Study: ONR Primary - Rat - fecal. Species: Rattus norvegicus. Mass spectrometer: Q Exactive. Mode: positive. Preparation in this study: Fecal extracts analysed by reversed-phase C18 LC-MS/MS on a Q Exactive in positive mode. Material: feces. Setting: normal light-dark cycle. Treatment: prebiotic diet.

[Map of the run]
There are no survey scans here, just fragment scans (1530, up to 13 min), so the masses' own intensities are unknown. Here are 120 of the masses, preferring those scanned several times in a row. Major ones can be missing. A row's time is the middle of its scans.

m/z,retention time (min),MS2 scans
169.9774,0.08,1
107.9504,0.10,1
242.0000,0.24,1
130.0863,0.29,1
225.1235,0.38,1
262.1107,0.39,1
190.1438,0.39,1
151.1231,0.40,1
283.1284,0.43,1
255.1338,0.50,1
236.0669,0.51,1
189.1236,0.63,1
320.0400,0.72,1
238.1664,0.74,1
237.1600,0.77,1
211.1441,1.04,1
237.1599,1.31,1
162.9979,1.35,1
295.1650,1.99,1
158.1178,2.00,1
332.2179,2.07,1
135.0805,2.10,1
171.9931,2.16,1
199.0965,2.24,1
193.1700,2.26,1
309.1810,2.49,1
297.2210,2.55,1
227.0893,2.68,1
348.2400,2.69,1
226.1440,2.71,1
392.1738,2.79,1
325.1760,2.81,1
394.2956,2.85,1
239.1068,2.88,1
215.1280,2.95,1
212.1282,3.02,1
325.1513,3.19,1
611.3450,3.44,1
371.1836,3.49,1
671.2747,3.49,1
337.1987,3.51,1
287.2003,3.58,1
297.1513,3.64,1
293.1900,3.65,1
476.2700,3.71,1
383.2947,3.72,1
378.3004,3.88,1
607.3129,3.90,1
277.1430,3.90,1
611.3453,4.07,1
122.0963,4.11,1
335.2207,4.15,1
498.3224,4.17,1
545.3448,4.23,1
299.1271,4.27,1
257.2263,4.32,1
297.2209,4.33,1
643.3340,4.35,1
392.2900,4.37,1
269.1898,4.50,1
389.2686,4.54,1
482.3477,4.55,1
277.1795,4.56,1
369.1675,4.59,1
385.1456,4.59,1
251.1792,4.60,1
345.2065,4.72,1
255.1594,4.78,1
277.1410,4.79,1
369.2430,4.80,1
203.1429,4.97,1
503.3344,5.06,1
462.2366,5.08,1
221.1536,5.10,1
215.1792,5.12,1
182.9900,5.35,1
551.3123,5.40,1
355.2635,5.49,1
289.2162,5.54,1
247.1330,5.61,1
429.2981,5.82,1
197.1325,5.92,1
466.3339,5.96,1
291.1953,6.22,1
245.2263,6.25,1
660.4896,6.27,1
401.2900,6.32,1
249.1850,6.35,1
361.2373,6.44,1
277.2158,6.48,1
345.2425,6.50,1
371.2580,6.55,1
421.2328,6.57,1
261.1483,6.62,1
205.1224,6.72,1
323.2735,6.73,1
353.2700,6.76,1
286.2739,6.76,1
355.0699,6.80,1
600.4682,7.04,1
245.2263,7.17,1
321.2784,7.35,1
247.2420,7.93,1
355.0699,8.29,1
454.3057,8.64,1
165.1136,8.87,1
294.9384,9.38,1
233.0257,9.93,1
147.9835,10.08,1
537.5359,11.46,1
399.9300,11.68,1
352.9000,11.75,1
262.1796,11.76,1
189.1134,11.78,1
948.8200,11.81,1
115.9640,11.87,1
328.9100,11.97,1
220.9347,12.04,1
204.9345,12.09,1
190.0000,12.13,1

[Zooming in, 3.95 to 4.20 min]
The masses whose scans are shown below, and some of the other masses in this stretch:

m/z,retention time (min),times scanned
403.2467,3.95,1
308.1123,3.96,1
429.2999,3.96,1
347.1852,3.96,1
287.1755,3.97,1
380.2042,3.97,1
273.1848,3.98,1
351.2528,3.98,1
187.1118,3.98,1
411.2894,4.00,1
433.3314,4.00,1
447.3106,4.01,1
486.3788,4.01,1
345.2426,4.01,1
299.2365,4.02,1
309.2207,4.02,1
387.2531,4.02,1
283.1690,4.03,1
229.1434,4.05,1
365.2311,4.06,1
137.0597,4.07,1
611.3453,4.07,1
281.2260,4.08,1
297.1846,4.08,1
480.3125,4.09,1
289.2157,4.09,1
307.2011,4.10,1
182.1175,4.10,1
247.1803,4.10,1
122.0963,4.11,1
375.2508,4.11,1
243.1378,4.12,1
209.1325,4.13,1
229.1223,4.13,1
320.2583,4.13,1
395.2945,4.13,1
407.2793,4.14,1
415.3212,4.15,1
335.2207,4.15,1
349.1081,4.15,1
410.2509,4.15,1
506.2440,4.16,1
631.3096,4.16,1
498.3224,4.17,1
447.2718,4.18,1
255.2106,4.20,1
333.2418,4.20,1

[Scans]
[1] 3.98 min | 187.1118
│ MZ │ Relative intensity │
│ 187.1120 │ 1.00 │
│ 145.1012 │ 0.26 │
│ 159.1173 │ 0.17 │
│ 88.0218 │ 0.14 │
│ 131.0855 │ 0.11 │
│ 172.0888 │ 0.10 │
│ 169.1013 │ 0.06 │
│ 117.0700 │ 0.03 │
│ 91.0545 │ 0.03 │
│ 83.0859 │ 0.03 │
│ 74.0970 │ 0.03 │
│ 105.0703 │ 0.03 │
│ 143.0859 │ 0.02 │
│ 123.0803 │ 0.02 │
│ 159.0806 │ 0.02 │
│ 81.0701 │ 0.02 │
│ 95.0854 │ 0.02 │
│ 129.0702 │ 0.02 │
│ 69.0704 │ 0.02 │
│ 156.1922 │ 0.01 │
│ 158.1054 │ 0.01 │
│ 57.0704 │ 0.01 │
Tentative composition C13H15O+.
Peak formulas, by exact mass: 57.0704 C4H9+; 69.0704 C5H9+; 81.0701 C6H9+; 83.0859 C6H11+; 91.0545 C7H7+ (C6H8O lost); 95.0854 C7H11+ (C6H4O lost); 105.0703 C8H9+ (C5H6O lost); 117.0700 C9H9+ (C4H6O lost); 123.0803 C8H11O+ (C5H4 lost); 129.0702 C10H9+ (C3H6O lost); 131.0855 C10H11+ (C3H4O lost); 143.0859 C11H11+ (C2H4O lost); 145.1012 C11H13+ (C2H2O lost); 159.0806 C11H11O+ (C2H4 lost); 159.1173 C12H15+ (CO lost); 169.1013 C13H13+ (H2O lost); 172.0888 C12H12O+•; 187.1120 precursor

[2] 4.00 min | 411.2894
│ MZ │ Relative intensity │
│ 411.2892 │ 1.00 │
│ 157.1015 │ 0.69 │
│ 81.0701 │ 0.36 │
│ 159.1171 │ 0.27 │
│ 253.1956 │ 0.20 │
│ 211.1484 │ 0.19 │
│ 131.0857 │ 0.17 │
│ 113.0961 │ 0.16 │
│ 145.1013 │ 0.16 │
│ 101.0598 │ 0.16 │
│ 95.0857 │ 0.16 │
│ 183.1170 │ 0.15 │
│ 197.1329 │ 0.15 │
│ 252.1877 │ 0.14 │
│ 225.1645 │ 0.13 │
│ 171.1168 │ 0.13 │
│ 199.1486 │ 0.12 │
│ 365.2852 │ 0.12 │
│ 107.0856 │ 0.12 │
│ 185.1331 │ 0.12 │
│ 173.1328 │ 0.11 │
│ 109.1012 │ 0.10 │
Ion formula C27H39O3+; adduct and structure open. Likely class: Steroids and steroid derivatives.
Peak formulas, by exact mass: 81.0701 C6H9+; 95.0857 C7H11+; 101.0598 C5H9O2+; 107.0856 C8H11+; 109.1012 C8H13+; 113.0961 C7H13O+; 131.0857 C10H11+; 145.1013 C11H13+; 157.1015 C12H13+; 159.1171 C12H15+; 171.1168 C13H15+; 173.1328 C13H17+; 183.1170 C14H15+; 185.1331 C14H17+; 197.1329 C15H17+; 199.1486 C15H19+; 211.1484 C16H19+; 225.1645 C17H21+; 252.1877 C19H24+•; 253.1956 C19H25+; 365.2852 C26H37O+ (CH2O2 lost); 411.2892 precursor

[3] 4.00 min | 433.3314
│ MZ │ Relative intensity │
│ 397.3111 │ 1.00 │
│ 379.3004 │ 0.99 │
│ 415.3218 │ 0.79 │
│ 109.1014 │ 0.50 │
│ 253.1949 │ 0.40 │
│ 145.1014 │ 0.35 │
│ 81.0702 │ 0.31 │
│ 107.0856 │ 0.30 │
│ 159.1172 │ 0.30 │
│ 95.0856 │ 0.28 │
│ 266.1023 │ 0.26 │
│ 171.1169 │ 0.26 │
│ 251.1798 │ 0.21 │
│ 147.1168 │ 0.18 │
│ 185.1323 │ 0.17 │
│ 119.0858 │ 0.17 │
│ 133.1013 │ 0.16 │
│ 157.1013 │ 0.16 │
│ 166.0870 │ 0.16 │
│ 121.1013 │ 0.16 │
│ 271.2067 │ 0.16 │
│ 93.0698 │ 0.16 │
Ion formula C27H45O4+; adduct and structure open. Likely class: Steroids and steroid derivatives.
Peak formulas, by exact mass: 81.0702 C6H9+; 93.0698 C7H9+; 95.0856 C7H11+; 107.0856 C8H11+; 109.1014 C8H13+; 119.0858 C9H11+; 121.1013 C9H13+; 133.1013 C10H13+; 145.1014 C11H13+; 147.1168 C11H15+; 157.1013 C12H13+; 159.1172 C12H15+; 171.1169 C13H15+; 185.1323 C14H17+; 271.2067 C19H27O+; 379.3004 C27H39O+ (3 H2O lost); 397.3111 C27H41O2+ (2 H2O lost); 415.3218 C27H43O3+ (H2O lost)

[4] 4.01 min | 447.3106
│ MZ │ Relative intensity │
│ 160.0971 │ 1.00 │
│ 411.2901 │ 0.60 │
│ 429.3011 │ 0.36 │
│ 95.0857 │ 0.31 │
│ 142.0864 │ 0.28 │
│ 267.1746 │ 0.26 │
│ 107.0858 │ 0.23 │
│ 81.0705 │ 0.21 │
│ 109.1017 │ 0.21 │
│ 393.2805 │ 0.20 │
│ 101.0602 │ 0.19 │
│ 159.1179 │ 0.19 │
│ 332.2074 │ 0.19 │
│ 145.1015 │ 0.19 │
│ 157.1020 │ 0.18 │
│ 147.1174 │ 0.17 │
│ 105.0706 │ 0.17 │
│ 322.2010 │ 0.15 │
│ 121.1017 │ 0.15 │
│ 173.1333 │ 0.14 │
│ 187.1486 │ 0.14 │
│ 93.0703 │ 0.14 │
Ion formula C27H43O5+; adduct and structure open.
Peak formulas, by exact mass: 81.0705 C6H9+; 93.0703 C7H9+; 95.0857 C7H11+; 101.0602 C5H9O2+; 105.0706 C8H9+; 107.0858 C8H11+; 109.1017 C8H13+; 121.1017 C9H13+; 145.1015 C11H13+; 147.1174 C11H15+; 157.1020 C12H13+; 159.1179 C12H15+; 173.1333 C13H17+; 187.1486 C14H19+; 393.2805 C27H37O2+ (3 H2O lost); 411.2901 C27H39O3+ (2 H2O lost); 429.3011 C27H41O4+ (H2O lost)

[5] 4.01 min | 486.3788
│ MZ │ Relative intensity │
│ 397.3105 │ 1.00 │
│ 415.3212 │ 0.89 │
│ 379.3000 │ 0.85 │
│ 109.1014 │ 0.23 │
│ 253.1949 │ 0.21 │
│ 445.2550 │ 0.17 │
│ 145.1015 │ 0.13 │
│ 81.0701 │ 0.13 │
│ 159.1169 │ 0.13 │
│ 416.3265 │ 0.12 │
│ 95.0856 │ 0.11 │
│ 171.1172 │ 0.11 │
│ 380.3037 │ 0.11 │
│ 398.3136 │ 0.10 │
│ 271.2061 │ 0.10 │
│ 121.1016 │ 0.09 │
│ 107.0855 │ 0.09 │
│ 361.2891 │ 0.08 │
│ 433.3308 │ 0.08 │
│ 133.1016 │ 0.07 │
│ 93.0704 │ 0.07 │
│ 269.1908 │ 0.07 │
Likely formula C27H48O6 ([M+NH4]+, ion C27H52NO6+).
Peak formulas, by exact mass: 81.0701 C6H9+; 93.0704 C7H9+; 95.0856 C7H11+; 107.0855 C8H11+; 109.1014 C8H13+; 121.1016 C9H13+; 133.1016 C10H13+; 145.1015 C11H13+; 159.1169 C12H15+; 171.1172 C13H15+; 253.1949 C19H25+; 397.3105 C27H41O2+; 415.3212 C27H43O3+; 433.3308 C27H45O4+ (2 H2O + NH3 lost)

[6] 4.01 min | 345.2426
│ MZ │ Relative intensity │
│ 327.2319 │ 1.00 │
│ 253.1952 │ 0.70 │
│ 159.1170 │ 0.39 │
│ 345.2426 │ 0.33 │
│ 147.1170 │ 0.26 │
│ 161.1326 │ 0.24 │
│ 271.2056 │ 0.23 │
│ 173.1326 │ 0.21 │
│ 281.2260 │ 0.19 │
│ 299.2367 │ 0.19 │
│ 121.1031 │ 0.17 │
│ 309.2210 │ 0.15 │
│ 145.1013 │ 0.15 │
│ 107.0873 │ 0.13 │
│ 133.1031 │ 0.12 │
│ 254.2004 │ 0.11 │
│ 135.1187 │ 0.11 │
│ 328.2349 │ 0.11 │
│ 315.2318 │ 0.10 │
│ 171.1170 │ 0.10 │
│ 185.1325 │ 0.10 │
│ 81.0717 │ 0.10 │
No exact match. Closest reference: a known compound, CC1(C(=O)O)CCCC2(C)C1CCC13CC(CCC21)C1(CO)OC31 ([M+H-H2O]+ 317.2111), shifted by +28.0313 (+C2H4). Ion formula C22H33O3+. The formula is firmer than the structure.
Peak formulas, by exact mass: 145.1013 C11H13+; 147.1170 C11H15+; 159.1170 C12H15+; 161.1326 C12H17+; 171.1170 C13H15+; 173.1326 C13H17+; 185.1325 C14H17+; 253.1952 C19H25+ (C3H8O3 lost); 271.2056 C19H27O+ (C3H6O2 lost); 281.2260 C21H29+ (CH2O2 + H2O lost); 299.2367 C21H31O+ (CH2O2 lost); 309.2210 C22H29O+ (2 H2O lost); 315.2318 C21H31O2+ (CH2O lost); 327.2319 C22H31O2+ (H2O lost); 345.2426 precursor

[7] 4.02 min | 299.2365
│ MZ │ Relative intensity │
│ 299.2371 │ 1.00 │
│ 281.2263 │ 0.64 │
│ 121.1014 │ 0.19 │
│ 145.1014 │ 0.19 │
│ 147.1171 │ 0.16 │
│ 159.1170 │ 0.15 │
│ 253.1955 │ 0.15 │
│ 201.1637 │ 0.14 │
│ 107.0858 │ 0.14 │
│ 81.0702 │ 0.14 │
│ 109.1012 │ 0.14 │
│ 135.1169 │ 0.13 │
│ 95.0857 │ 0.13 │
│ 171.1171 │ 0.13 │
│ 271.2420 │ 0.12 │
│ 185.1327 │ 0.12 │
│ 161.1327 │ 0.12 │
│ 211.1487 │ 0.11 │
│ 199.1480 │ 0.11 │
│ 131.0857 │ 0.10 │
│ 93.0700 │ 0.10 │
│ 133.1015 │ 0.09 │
Ion formula C21H31O+; adduct and structure open. Likely class: Steroids and steroid derivatives.
Peak formulas, by exact mass: 81.0702 C6H9+; 93.0700 C7H9+; 95.0857 C7H11+; 107.0858 C8H11+; 109.1012 C8H13+; 121.1014 C9H13+; 131.0857 C10H11+; 133.1015 C10H13+; 135.1169 C10H15+; 145.1014 C11H13+; 147.1171 C11H15+; 159.1170 C12H15+; 161.1327 C12H17+; 171.1171 C13H15+; 185.1327 C14H17+; 199.1480 C15H19+; 201.1637 C15H21+ (C6H10O lost); 211.1487 C16H19+ (C5H12O lost); 253.1955 C19H25+ (C2H6O lost); 271.2420 C20H31+ (CO lost); 281.2263 C21H29+ (H2O lost); 299.2371 precursor

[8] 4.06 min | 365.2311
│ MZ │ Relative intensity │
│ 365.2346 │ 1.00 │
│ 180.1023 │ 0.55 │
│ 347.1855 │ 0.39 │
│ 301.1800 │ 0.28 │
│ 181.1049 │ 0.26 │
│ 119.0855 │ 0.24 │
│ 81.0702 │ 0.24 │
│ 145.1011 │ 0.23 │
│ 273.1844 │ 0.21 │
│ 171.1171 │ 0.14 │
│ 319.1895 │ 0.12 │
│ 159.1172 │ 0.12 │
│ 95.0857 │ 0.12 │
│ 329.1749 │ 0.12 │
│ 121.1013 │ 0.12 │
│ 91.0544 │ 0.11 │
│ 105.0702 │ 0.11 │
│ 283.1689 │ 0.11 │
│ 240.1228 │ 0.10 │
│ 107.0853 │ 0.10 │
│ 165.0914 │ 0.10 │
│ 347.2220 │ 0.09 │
Tentative composition C21H33O5+.
Structure candidates for C21H32O5 [M+H]+, most likely first: 0.07 Tetrahydrocortisone, CC12CCC(O)CC1CCC1C2C(=O)CC2(C)C1CCC2(O)C(=O)CO; 0.04 5beta-dihydrocortisol, CC12CCC(=O)CC1CCC1C2C(O)CC2(C)C1CCC2(O)C(=O)CO; 0.89 not listed
Peak formulas, by exact mass: 81.0702 C6H9+; 91.0544 C7H7+; 95.0857 C7H11+; 105.0702 C8H9+; 107.0853 C8H11+; 119.0855 C9H11+; 121.1013 C9H13+; 145.1011 C11H13+; 159.1172 C12H15+; 165.0914 C10H13O2+; 171.1171 C13H15+; 273.1844 C18H25O2+ (C3H8O3 lost); 283.1689 C19H23O2+; 301.1800 C19H25O3+; 347.2220 C21H31O4+ (H2O lost); 365.2346 precursor

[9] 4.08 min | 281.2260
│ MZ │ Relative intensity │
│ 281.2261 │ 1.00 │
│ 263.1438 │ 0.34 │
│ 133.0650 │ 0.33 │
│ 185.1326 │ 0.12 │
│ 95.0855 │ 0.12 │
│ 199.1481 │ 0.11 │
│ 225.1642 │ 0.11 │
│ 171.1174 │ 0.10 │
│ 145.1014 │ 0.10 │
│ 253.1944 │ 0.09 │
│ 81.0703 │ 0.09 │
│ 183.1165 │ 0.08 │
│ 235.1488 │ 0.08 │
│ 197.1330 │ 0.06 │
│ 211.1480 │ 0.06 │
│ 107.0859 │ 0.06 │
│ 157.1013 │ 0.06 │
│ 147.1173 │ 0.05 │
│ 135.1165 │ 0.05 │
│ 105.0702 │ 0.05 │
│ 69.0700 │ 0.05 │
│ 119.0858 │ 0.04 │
Tentative composition C21H29+. A better scan would help confirm this.
Peak formulas, by exact mass: 69.0700 C5H9+; 81.0703 C6H9+; 95.0855 C7H11+; 105.0702 C8H9+; 107.0859 C8H11+; 119.0858 C9H11+; 135.1165 C10H15+; 145.1014 C11H13+; 147.1173 C11H15+; 157.1013 C12H13+; 171.1174 C13H15+; 183.1165 C14H15+ (C7H14 lost); 185.1326 C14H17+ (C7H12 lost); 197.1330 C15H17+ (C6H12 lost); 199.1481 C15H19+ (C6H10 lost); 211.1480 C16H19+ (C5H10 lost); 225.1642 C17H21+ (C4H8 lost); 253.1944 C19H25+ (C2H4 lost); 281.2261 precursor

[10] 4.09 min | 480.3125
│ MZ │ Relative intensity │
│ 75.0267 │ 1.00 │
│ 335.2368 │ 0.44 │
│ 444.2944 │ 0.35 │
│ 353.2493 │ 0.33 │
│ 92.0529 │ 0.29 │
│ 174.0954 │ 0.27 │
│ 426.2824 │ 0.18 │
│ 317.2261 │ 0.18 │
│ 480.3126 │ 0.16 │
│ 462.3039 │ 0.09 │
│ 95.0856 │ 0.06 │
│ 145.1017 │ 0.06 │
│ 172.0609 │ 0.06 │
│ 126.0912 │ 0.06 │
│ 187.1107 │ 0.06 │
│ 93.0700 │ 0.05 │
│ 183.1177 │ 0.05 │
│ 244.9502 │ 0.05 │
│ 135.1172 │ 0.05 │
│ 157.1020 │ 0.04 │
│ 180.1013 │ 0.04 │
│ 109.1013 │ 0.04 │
[M+H]+ of C27H45NO4S; a weak lead is CSCCNC(=O)CCC(C)C1CCC2C3C(=O)CC4CC(O)CCC4(C)C3CC(O)C12C or something close to it. Likely class: Steroids and steroid derivatives.
Structure candidates for C27H45NO4S [M+H]+, most likely first: 0.32 CSCCNC(=O)CCC(C)C1CCC2C3C(=O)CC4CC(O)CCC4(C)C3CC(O)C12C; 0.68 not listed
Peak formulas, by exact mass: 75.0267 C3H7S+; 92.0529 C3H10NS+; 93.0700 C7H9+; 95.0856 C7H11+; 126.0912 C7H12NO+; 135.1172 C10H15+; 145.1017 C11H13+; 157.1020 C12H13+; 172.0609 C7H10NO4+; 174.0954 C8H16NOS+; 183.1177 C14H15+; 317.2261 C24H29+; 335.2368 C24H31O+; 353.2493 C24H33O2+; 426.2824 C27H40NOS+ (3 H2O lost); 444.2944 C27H42NO2S+ (2 H2O lost); 462.3039 C27H44NO3S+ (H2O lost); 480.3126 precursor

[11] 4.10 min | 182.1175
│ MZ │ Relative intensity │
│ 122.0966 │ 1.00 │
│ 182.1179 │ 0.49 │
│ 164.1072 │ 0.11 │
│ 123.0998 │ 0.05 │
Ion formula C10H16NO2+; adduct and structure open.
Peak formulas, by exact mass: 122.0966 C8H12N+ (C2H4O2 lost); 164.1072 C10H14NO+ (H2O lost); 182.1179 precursor

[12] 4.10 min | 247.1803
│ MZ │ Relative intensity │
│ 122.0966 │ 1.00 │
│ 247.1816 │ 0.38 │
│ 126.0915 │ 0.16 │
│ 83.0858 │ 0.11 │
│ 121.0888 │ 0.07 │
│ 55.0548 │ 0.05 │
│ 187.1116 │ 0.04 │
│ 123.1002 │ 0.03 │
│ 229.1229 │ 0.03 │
Ion formula C15H23N2O+; adduct and structure open.
Peak formulas, by exact mass: 55.0548 C4H7+; 83.0858 C6H11+; 122.0966 C8H12N+; 126.0915 C7H12NO+; 187.1116 C13H15O+ (C2H8N2 lost); 247.1816 precursor

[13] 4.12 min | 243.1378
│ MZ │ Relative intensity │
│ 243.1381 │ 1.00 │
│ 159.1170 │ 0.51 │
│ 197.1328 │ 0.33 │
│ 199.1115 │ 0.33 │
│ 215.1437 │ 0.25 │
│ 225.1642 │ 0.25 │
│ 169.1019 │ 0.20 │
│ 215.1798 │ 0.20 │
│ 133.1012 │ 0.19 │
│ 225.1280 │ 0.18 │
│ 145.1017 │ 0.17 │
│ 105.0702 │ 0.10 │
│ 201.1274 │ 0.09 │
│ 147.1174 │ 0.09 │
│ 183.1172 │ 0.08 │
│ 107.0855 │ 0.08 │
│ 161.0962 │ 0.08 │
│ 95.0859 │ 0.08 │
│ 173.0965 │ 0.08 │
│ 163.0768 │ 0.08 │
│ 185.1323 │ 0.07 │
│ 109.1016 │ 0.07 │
Ion formula C16H19O2+; adduct and structure open.
Peak formulas, by exact mass: 95.0859 C7H11+; 105.0702 C8H9+; 107.0855 C8H11+; 109.1016 C8H13+; 133.1012 C10H13+; 145.1017 C11H13+ (C5H6O2 lost); 147.1174 C11H15+ (C5H4O2 lost); 159.1170 C12H15+ (C4H4O2 lost); 161.0962 C11H13O+ (C5H6O lost); 169.1019 C13H13+ (C3H6O2 lost); 173.0965 C12H13O+ (C4H6O lost); 183.1172 C14H15+ (C2H4O2 lost); 185.1323 C14H17+ (C2H2O2 lost); 197.1328 C15H17+ (CH2O2 lost); 199.1115 C14H15O+ (C2H4O lost); 201.1274 C14H17O+ (C2H2O lost); 215.1437 C15H19O+ (CO lost); 225.1280 C16H17O+ (H2O lost); 243.1381 precursor

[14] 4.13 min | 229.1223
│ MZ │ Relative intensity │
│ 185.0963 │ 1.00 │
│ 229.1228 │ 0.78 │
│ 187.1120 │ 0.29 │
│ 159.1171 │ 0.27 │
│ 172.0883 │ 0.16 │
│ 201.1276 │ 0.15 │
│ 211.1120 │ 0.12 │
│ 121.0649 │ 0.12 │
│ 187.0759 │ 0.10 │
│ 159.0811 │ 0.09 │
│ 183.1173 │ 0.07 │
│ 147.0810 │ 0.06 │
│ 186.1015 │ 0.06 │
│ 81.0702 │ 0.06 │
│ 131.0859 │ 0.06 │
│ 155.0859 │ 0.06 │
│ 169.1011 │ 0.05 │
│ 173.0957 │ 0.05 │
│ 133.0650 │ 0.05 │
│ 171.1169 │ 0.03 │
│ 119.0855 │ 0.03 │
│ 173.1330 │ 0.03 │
Ion formula C15H17O2+; adduct and structure open.
Peak formulas, by exact mass: 81.0702 C6H9+; 121.0649 C8H9O+; 131.0859 C10H11+ (C5H6O2 lost); 133.0650 C9H9O+ (C6H8O lost); 147.0810 C10H11O+ (C5H6O lost); 155.0859 C12H11+ (C3H6O2 lost); 159.0811 C11H11O+ (C4H6O lost); 159.1171 C12H15+ (C3H2O2 lost); 169.1011 C13H13+ (C2H4O2 lost); 172.0883 C12H12O+•; 173.0957 C12H13O+ (C3H4O lost); 183.1173 C14H15+ (CH2O2 lost); 185.0963 C13H13O+ (C2H4O lost); 187.0759 C12H11O2+ (C3H6 lost); 187.1120 C13H15O+ (C2H2O lost); 201.1276 C14H17O+ (CO lost); 211.1120 C15H15O+ (H2O lost); 229.1228 precursor

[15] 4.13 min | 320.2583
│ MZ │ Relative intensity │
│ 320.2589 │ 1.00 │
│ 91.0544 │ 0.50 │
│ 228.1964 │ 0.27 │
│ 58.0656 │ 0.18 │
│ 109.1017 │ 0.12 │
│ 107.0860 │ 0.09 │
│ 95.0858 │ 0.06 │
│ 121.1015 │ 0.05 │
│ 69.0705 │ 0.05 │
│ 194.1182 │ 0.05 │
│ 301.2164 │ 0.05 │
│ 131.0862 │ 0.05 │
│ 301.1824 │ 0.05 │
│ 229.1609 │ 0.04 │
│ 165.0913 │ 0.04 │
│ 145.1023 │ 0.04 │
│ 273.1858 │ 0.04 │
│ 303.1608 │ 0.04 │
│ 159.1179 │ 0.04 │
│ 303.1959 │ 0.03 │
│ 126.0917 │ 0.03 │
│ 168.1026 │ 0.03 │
Likely formula C20H34NO2 ([M]+, ion C20H34NO2+).
Structure candidates for C20H34NO2 [M]+, most likely first: 0.17 C[N+](C)(CCCCCCCCCCC(=O)O)Cc1ccccc1 (in silico); 0.83 not listed
Peak formulas, by exact mass: 58.0656 C3H8N+; 69.0705 C5H9+; 91.0544 C7H7+; 95.0858 C7H11+; 107.0860 C8H11+; 109.1017 C8H13+; 121.1015 C9H13+; 126.0917 C7H12NO+; 131.0862 C10H11+; 145.1023 C11H13+; 159.1179 C12H15+; 165.0913 C10H13O2+; 168.1026 C9H14NO2+; 194.1182 C11H16NO2+; 228.1964 C13H26NO2+ (C7H8 lost); 320.2589 precursor

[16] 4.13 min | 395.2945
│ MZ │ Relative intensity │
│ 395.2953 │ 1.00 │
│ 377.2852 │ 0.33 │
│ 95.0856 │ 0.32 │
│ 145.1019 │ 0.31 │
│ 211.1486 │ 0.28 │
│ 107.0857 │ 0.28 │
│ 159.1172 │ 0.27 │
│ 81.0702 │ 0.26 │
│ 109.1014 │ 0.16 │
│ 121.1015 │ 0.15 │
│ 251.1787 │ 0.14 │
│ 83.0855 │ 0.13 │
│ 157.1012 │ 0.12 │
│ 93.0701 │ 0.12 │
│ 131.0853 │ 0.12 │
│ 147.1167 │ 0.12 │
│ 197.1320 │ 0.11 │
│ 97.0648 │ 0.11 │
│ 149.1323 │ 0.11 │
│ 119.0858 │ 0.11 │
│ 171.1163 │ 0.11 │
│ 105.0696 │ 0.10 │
Ion formula C27H39O2+; adduct and structure open. Likely class: Steroids and steroid derivatives.
Peak formulas, by exact mass: 81.0702 C6H9+; 83.0855 C6H11+; 93.0701 C7H9+; 95.0856 C7H11+; 97.0648 C6H9O+; 105.0696 C8H9+; 107.0857 C8H11+; 109.1014 C8H13+; 119.0858 C9H11+; 121.1015 C9H13+; 131.0853 C10H11+; 145.1019 C11H13+; 147.1167 C11H15+; 149.1323 C11H17+; 157.1012 C12H13+; 159.1172 C12H15+; 171.1163 C13H15+; 197.1320 C15H17+; 211.1486 C16H19+; 251.1787 C19H23+; 377.2852 C27H37O+ (H2O lost); 395.2953 precursor

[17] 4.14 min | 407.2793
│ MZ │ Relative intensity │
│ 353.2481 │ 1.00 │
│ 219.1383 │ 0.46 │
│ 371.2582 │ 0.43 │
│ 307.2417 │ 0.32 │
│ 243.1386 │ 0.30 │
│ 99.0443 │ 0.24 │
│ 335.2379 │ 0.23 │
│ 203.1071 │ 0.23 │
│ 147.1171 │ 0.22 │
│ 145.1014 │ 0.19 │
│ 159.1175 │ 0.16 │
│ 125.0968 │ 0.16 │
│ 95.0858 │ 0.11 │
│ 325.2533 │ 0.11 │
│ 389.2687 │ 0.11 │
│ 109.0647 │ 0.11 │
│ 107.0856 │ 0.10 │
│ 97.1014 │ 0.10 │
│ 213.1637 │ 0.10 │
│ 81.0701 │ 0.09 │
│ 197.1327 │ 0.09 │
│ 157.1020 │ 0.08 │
Level 3: C24H38O5 | [M+H]+ | 3-alpha-7-beta-12-keto or isomer | CC(CCC(=O)O)C1CCC2C3C(O)CC4CC(O)CCC4(C)C3CC(=O)C12C. Belongs to Lipids and lipid-like molecules > Steroids and steroid derivatives.
Peak formulas, by exact mass: 81.0701 C6H9+; 95.0858 C7H11+; 107.0856 C8H11+; 145.1014 C11H13+; 147.1171 C11H15+; 157.1020 C12H13+; 159.1175 C12H15+; 197.1327 C15H17+; 213.1637 C16H21+; 307.2417 C23H31+; 325.2533 C23H33O+; 335.2379 C24H31O+; 353.2481 C24H33O2+ (3 H2O lost); 371.2582 C24H35O3+ (2 H2O lost); 389.2687 C24H37O4+ (H2O lost)

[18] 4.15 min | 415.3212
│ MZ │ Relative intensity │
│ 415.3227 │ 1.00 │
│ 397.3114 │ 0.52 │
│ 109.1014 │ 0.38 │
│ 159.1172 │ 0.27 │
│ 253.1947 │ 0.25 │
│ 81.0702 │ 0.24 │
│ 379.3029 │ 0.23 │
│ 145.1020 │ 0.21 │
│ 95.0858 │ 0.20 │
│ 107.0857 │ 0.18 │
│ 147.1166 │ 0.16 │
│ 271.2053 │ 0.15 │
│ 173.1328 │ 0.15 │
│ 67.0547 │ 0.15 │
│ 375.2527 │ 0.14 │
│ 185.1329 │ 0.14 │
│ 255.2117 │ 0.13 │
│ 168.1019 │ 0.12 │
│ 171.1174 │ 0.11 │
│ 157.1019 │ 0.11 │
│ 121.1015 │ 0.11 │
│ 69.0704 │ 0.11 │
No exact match. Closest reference: cholestan-6-oxo-3,5-diol (LMST01010126), CC(C)CCCC(C)C1CCC2C3CC(=O)C4(O)CC(O)CCC4(C)C3CCC12C ([M+H-H2O]+ 401.3414), shifted by +13.9793 (+O -H2). Ion formula C27H43O3+. The link is tentative.
Peak formulas, by exact mass: 67.0547 C5H7+; 69.0704 C5H9+; 81.0702 C6H9+; 95.0858 C7H11+; 107.0857 C8H11+; 109.1014 C8H13+; 121.1015 C9H13+; 145.1020 C11H13+; 147.1166 C11H15+; 157.1019 C12H13+; 159.1172 C12H15+; 171.1174 C13H15+; 173.1328 C13H17+; 185.1329 C14H17+; 253.1947 C19H25+; 397.3114 C27H41O2+ (H2O lost); 415.3227 precursor

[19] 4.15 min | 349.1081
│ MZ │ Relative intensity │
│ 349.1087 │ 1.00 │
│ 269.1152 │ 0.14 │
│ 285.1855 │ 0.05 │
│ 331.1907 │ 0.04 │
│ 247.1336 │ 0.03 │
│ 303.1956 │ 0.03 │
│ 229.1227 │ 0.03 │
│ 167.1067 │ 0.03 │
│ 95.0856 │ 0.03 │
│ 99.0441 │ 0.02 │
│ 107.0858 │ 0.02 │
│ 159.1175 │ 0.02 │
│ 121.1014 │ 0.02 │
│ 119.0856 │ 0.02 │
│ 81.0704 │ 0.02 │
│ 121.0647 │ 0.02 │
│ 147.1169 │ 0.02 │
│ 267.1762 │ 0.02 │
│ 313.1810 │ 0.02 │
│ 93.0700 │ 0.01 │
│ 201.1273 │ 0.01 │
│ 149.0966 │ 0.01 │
Likely formula C16H22O5S ([M+Na]+, ion C16H22NaO5S+).
Peak formulas, by exact mass: 81.0704 C6H9+; 93.0700 C7H9+; 95.0856 C7H11+; 99.0441 C5H7O2+; 107.0858 C8H11+; 119.0856 C9H11+; 121.0647 C8H9O+; 121.1014 C9H13+; 147.1169 C11H15+; 149.0966 C10H13O+; 159.1175 C12H15+; 167.1067 C10H15O2+; 201.1273 C14H17O+; 247.1336 C15H19O3+; 269.1152 C15H18NaO3+ (CH4O2S lost); 349.1087 precursor

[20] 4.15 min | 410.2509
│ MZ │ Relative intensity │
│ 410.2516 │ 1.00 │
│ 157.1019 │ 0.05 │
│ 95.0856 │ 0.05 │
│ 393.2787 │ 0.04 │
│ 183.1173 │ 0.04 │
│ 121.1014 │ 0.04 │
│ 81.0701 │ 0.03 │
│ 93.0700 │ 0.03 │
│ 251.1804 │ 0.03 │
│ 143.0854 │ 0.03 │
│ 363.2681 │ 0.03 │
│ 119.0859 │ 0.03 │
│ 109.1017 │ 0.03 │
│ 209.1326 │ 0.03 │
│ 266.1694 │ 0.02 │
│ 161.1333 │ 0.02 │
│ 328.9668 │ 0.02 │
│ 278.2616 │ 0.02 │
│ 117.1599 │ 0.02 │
Tentative composition C20H37NNaO6+. Another ion of the same compound would help confirm this.
Peak formulas, by exact mass: 81.0701 C6H9+; 93.0700 C7H9+; 95.0856 C7H11+; 109.1017 C8H13+; 119.0859 C9H11+; 121.1014 C9H13+; 143.0854 C11H11+; 157.1019 C12H13+; 161.1333 C12H17+; 183.1173 C14H15+; 209.1326 C16H17+; 251.1804 C19H23+; 410.2516 precursor

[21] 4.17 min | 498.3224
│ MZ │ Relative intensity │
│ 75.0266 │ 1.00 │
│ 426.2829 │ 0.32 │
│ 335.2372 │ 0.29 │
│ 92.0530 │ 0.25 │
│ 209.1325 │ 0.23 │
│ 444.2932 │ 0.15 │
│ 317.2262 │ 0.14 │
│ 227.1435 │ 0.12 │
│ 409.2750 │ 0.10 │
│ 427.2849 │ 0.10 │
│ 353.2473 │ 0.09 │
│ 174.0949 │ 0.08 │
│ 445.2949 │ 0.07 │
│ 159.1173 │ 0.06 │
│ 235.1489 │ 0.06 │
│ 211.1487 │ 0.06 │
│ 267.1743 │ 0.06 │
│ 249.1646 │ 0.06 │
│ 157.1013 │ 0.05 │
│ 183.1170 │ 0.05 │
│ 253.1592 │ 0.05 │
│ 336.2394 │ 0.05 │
Likely formula C27H47NO5S ([M+H]+, ion C27H48NO5S+). Likely class: Steroids and steroid derivatives.
Structure candidates for C27H47NO5S [M+H]+, most likely first: 0.14 CSCCNC(=O)CCC(C)C1CCC2C3C(O)C(O)C4CC(O)CCC4(C)C3CC(O)C12C (in silico); 0.03 CSCCNC(=O)CCC(C)C1CCC2C3C(O)CC4(O)CC(O)CCC4(C)C3CC(O)C12C (in silico); 0.83 not listed
Peak formulas, by exact mass: 75.0266 C3H7S+; 92.0530 C3H10NS+; 157.1013 C12H13+; 159.1173 C12H15+; 174.0949 C8H16NOS+; 183.1170 C14H15+; 209.1325 C16H17+; 211.1487 C16H19+; 227.1435 C16H19O+; 235.1489 C18H19+; 249.1646 C19H21+; 253.1592 C18H21O+; 267.1743 C19H23O+; 317.2262 C24H29+; 335.2372 C24H31O+; 353.2473 C24H33O2+; 426.2829 C27H40NOS+; 444.2932 C27H42NO2S+ (3 H2O lost)

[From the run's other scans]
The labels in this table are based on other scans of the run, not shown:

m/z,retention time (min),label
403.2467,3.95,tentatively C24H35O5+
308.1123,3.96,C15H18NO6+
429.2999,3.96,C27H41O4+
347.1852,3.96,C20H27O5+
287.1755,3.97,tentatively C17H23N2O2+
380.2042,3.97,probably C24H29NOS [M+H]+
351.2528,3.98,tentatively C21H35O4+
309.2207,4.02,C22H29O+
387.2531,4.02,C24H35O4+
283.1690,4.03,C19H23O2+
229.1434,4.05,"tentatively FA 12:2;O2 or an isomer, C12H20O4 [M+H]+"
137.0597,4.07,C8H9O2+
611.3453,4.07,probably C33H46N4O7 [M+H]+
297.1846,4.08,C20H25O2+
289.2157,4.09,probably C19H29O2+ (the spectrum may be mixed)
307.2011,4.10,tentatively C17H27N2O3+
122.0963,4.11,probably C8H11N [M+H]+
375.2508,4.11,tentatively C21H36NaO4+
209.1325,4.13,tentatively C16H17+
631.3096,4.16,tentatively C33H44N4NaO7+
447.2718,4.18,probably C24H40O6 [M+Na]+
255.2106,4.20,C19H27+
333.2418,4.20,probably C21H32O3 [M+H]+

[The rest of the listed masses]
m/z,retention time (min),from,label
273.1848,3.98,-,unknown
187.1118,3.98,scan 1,tentatively C13H15O+
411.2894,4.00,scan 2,C27H39O3+
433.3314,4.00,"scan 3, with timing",probably [M+H-2H2O]+ of the molecule that gives 486.3788 (C27H48O6)
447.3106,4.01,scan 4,C27H43O5+
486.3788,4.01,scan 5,probably C27H48O6 [M+NH4]+
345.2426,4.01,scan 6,C22H33O3+
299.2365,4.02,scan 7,C21H31O+
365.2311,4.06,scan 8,tentatively C21H33O5+
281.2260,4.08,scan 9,tentatively C21H29+
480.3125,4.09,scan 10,"tentatively CSCCNC(=O)CCC(C)C1CCC2C3C(=O)CC4CC(O)CCC4(C)C3CC(O)C12C or an isomer, C27H45NO4S [M+H]+"
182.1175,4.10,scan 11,C10H16NO2+
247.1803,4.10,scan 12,C15H23N2O+
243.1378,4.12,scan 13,C16H19O2+
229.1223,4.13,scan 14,C15H17O2+
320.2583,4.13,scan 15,probably C20H34NO2 [M]+
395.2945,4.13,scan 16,C27H39O2+
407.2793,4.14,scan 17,"tentatively 3-alpha-7-beta-12-keto or an isomer, C24H38O5 [M+H]+"
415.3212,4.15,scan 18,C27H43O3+
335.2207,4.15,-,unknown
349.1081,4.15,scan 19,probably C16H22O5S [M+Na]+
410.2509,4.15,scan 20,tentatively C20H37NNaO6+
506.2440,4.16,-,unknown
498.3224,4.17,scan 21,probably C27H47NO5S [M+H]+

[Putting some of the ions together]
- At 4.01 min, 2 masses probably come from one molecule, C27H48O6: 486.3788 [M+NH4]+ and 433.3314 [M+H-2H2O]+.